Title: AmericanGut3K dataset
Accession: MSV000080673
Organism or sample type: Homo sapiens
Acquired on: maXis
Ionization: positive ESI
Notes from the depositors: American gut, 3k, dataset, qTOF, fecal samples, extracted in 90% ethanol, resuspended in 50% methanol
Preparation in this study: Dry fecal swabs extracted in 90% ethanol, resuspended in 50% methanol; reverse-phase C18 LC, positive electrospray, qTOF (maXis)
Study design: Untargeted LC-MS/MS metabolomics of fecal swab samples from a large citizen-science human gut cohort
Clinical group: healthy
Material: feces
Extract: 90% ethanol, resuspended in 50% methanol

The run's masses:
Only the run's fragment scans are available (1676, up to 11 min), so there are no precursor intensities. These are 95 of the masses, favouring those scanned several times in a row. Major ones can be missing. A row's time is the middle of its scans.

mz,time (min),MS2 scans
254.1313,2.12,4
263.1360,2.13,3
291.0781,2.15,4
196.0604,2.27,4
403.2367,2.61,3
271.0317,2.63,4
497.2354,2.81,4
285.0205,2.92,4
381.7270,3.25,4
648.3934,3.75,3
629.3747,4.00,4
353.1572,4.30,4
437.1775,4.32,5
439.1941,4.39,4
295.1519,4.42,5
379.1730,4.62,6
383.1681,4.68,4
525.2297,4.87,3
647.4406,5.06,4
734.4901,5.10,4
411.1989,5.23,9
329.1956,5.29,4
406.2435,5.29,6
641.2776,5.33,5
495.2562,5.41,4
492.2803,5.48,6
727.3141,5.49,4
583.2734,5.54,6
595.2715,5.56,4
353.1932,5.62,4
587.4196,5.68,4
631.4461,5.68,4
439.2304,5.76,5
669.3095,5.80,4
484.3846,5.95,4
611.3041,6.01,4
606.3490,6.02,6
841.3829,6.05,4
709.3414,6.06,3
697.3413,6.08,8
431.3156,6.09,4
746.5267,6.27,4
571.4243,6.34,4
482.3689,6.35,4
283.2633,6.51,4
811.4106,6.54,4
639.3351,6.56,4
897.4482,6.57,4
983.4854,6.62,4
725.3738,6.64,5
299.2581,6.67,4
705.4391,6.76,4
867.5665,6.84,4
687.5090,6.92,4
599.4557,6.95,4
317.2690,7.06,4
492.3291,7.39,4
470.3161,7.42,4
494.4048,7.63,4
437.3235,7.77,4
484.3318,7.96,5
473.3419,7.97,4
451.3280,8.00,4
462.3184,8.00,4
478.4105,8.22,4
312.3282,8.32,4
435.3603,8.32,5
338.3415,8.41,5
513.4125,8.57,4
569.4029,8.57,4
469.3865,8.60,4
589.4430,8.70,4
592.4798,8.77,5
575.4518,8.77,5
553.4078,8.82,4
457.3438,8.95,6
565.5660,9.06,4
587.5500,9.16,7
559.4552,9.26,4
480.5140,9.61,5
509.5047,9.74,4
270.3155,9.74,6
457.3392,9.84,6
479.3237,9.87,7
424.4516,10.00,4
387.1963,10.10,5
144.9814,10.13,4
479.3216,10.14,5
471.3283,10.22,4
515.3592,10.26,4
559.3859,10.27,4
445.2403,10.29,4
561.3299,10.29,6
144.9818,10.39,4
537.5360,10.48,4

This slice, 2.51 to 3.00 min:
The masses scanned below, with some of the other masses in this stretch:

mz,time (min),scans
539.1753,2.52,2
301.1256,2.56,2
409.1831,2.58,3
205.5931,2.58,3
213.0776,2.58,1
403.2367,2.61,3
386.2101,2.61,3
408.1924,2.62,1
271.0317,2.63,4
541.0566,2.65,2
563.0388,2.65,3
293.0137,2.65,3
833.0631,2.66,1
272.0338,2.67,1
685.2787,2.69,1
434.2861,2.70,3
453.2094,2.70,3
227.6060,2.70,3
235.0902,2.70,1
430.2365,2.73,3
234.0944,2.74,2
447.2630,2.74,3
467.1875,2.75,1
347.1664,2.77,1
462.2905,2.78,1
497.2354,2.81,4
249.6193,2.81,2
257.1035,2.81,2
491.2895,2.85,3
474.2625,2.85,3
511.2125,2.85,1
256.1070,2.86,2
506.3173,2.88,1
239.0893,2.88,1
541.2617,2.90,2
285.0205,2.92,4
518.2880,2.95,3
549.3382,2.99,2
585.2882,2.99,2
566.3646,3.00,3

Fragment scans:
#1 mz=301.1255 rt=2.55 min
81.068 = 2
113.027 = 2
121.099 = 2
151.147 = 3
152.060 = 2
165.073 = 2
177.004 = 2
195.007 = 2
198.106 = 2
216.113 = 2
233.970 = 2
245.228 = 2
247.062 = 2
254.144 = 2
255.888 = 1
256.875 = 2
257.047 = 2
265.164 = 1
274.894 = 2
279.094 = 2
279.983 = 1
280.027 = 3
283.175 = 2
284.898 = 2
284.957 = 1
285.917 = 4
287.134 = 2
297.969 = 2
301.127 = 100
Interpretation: Ion formula probably C12H22NaO7+. This ion alone may not settle the call.

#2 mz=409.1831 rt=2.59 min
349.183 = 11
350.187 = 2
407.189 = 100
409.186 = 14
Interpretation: Ion formula probably C16H34KO9+. This ion alone may not settle the call. Much of the strong signal is not assigned to this ion.

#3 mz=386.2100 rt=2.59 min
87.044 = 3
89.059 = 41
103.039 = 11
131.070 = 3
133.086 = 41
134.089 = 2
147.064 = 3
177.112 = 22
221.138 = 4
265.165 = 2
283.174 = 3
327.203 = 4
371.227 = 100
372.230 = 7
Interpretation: Probably not a sample metabolite as such: magnesium adduct ion, MgC13H34N2O9+. This scan alone may not settle the call.

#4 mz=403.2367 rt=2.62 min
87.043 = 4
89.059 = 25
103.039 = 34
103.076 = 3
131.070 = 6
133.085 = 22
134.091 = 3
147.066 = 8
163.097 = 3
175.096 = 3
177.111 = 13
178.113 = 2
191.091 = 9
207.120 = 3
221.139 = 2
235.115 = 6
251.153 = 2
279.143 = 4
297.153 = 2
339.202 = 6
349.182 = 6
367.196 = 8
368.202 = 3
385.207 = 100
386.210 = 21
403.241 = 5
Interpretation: Probably not a sample metabolite as such: magnesium adduct ion, MgC14H36N4O6Na+.

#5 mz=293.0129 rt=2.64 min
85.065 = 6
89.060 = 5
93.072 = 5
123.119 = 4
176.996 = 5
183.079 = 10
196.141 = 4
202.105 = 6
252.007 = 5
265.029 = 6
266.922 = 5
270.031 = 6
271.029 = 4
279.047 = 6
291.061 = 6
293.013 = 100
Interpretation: The ion is C9H10N4NaO2S2+. This ion alone may not settle the call.

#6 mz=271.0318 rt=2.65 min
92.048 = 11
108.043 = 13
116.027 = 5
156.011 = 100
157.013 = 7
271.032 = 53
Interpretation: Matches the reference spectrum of sulfamethizole. Formula C9H10N4O2S2, ion [M+H]+, structure Cc1nnc(NS(=O)(=O)c2ccc(N)cc2)s1. Belongs to Benzenoids > Benzene and substituted derivatives.
Fragment ions: 271.032 precursor; 156.011 C6H6NO2S+ (piece *S(=O)(=O)c1ccc(N)cc1); 116.027 C3H6N3S+; 108.043 C6H6NO+; 92.048 C6H6N+ (piece *c1ccc(N)cc1)

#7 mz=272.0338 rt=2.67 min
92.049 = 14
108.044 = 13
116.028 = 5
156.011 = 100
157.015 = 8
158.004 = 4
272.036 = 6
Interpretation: [M+H]+ of C9H10N4O2S2; best candidate, uncertain: sulfamethizole, Cc1nnc(NS(=O)(=O)c2ccc(N)cc2)s1. The selected precursor is its M+1 isotope peak.

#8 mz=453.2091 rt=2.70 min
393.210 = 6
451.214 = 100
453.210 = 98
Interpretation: Ion formula probably C24H31F2O6+. This scan alone may not settle the call.

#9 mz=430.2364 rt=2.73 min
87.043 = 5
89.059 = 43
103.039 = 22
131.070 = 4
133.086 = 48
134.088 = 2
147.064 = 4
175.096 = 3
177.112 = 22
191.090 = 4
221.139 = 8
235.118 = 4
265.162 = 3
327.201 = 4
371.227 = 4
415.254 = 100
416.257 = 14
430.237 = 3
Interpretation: Low-mass fragments fit 103.039 C4H7O3+, 89.059 C4H9O2+, 87.043 C4H7O2+. Possible markers: 89.059 (polyethylene glycol unit). No confident formula. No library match.

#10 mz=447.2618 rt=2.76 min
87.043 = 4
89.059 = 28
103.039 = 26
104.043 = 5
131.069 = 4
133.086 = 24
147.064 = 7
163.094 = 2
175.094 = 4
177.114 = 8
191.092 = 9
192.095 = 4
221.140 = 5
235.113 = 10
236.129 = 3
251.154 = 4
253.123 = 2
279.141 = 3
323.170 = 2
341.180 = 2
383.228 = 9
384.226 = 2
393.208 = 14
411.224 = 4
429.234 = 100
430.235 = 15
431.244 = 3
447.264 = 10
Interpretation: Neutral losses: NH3 to 430.235. Low-mass fragments fit 103.039 C4H7O3+, 89.059 C4H9O2+. Possible markers: 89.059 (polyethylene glycol unit). No confident formula. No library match.

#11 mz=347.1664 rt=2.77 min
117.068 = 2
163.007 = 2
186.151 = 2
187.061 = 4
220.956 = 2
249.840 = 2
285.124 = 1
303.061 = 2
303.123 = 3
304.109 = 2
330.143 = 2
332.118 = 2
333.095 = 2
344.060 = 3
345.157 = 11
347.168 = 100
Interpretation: Ion formula probably C21H20FN4+.

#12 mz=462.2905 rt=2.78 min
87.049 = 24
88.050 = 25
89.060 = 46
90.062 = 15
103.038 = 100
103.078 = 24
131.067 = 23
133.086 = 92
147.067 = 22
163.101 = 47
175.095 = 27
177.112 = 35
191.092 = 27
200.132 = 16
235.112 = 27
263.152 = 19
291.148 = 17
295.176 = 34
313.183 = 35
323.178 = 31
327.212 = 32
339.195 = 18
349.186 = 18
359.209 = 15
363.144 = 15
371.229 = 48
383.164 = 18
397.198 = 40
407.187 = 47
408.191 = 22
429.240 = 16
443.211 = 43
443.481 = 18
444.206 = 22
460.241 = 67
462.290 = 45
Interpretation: Ion formula probably C19H44NO11+. This scan alone may not settle the call.

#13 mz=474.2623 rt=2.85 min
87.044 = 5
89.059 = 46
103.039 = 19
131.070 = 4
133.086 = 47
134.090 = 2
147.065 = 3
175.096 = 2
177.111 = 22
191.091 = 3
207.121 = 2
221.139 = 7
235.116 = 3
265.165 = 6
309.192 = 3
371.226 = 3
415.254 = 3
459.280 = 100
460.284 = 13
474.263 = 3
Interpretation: Low-mass fragments fit 103.039 C4H7O3+, 89.059 C4H9O2+, 87.044 C4H7O2+. Possible markers: 89.059 (polyethylene glycol unit). No confident formula. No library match.

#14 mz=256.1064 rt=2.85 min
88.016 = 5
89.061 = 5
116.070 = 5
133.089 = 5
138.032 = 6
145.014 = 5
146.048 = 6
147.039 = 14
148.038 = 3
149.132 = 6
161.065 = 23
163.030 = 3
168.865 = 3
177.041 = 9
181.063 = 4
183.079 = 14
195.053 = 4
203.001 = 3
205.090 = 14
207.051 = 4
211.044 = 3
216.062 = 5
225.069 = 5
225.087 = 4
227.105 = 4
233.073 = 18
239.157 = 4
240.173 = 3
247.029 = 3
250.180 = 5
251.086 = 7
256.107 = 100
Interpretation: Low-mass fragments fit 116.070 C5H10NO2+. No confident formula. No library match.

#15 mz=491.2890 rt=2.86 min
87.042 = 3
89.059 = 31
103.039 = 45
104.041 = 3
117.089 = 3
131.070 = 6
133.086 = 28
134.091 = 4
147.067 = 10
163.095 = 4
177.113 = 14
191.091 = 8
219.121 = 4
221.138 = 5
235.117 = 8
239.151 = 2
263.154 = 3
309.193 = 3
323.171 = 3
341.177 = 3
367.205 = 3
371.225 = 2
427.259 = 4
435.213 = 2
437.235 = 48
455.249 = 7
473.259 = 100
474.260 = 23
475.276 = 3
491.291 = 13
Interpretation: Ion formula probably C28H44O5P+. This spectrum alone may not be enough to confirm it.

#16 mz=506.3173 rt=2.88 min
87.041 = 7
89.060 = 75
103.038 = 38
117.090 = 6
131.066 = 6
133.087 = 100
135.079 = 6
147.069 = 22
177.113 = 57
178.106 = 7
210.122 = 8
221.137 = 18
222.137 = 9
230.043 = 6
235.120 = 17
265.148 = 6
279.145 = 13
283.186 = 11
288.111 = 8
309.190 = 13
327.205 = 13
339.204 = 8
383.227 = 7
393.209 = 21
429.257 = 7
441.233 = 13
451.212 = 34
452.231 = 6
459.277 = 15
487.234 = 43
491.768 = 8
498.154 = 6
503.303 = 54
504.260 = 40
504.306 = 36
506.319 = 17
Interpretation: The ion is C21H48NO12+. This scan alone may not settle the call.

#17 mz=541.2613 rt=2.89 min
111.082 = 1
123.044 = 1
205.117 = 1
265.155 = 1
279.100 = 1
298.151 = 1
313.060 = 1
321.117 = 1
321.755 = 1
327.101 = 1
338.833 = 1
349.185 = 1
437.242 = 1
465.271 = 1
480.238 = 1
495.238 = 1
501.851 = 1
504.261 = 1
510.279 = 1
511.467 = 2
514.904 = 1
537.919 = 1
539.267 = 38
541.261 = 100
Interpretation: Ion formula probably C22H46KO12+. This scan alone may not settle the call.

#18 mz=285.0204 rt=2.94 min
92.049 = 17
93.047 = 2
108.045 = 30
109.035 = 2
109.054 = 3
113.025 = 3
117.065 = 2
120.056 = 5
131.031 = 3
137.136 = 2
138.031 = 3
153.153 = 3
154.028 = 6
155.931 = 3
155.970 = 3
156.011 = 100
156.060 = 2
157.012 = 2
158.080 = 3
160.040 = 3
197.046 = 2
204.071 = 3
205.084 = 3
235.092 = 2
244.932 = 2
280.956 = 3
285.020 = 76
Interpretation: Likely Sulfachloropyridazine, Nc1ccc(S(=O)(=O)Nc2ccc(Cl)nn2)cc1 (C10H9ClN4O2S, [M+H]+). Likely class: Benzene and substituted derivatives.
Structure candidates for C10H9ClN4O2S [M+H]+, most likely first: 0.87 Sulfachloropyridazine, Nc1ccc(S(=O)(=O)Nc2ccc(Cl)nn2)cc1; 0.04 Sulfaclozine, Nc1ccc(S(=O)(=O)Nc2cncc(Cl)n2)cc1; 0.09 not listed
Fragment ions: 285.020 precursor; 156.011 C6H6NO2S+ (piece *S(=O)(=O)c1ccc(N)cc1); 120.056 C6H6N3+; 108.045 C6H6NO+; 92.049 C6H6N+ (piece *c1ccc(N)cc1)

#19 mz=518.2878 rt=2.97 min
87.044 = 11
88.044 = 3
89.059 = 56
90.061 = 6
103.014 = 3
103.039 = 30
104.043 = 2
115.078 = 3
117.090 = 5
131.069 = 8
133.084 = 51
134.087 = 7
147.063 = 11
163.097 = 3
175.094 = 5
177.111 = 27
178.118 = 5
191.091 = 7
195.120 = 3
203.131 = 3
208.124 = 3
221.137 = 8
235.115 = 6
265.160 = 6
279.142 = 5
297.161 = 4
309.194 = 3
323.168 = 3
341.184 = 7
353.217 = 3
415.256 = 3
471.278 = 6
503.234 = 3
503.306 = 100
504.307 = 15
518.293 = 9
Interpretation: Low-mass fragments fit 103.039 C4H7O3+, 89.059 C4H9O2+, 87.044 C4H7O2+. Possible markers: 89.059 (polyethylene glycol unit). No confident formula. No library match.

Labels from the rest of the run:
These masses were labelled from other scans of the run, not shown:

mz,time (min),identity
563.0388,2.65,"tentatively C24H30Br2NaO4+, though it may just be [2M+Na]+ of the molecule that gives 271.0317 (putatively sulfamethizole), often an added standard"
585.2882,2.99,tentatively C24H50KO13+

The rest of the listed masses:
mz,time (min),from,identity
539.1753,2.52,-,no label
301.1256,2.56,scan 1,tentatively C12H22NaO7+
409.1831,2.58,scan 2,tentatively C16H34KO9+ (the spectrum may be mixed)
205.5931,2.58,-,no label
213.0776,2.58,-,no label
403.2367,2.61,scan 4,"probably a magnesium adduct ion, in a PEG-type series, so probably a contaminant"
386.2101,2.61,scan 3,"probably a magnesium adduct ion, in a PEG-type series, so probably a contaminant"
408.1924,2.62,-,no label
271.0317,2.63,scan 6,"putatively sulfamethizole, C9H10N4O2S2 [M+H]+, often an added standard"
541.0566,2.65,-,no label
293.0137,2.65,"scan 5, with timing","probably [M+Na]+ of the molecule that gives 271.0317 (putatively sulfamethizole), often an added standard"
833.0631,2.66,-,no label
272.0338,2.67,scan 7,perhaps an isotope peak of C9H11N4O2S2+
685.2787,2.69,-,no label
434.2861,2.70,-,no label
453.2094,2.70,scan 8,tentatively C24H31F2O6+
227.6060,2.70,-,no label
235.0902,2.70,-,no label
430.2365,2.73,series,"probably an ethoxylated polymer, one of a series 44.026 Da apart in neutral mass"
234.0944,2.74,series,"probably an ethoxylated polymer, one of a series 44.026 Da apart in neutral mass"
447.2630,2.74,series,"probably an ethoxylated polymer, one of a series 44.026 Da apart in neutral mass"
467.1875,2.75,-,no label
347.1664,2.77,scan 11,tentatively C21H20FN4+
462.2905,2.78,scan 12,tentatively C19H44NO11+
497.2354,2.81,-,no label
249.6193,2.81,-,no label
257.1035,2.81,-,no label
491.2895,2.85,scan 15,"tentatively C28H44O5P+, in a PEG-type series, so probably a contaminant"
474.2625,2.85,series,"probably an ethoxylated polymer, one of a series 44.026 Da apart in neutral mass"
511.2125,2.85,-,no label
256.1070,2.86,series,"probably an ethoxylated polymer, one of a series 44.026 Da apart in neutral mass"
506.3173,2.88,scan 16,probably C21H48NO12+
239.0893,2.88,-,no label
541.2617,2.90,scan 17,tentatively C22H46KO12+
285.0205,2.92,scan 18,"likely Sulfachloropyridazine, C10H9ClN4O2S [M+H]+, often an added standard"
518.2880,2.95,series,"probably an ethoxylated polymer, one of a series 44.026 Da apart in neutral mass"
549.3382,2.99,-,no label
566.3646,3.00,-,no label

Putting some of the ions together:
- At 2.63 min, 2 masses probably come from one molecule, putatively sulfamethizole (C9H10N4O2S2), often an added standard: 271.0317 [M+H]+ and 293.0137 [M+Na]+.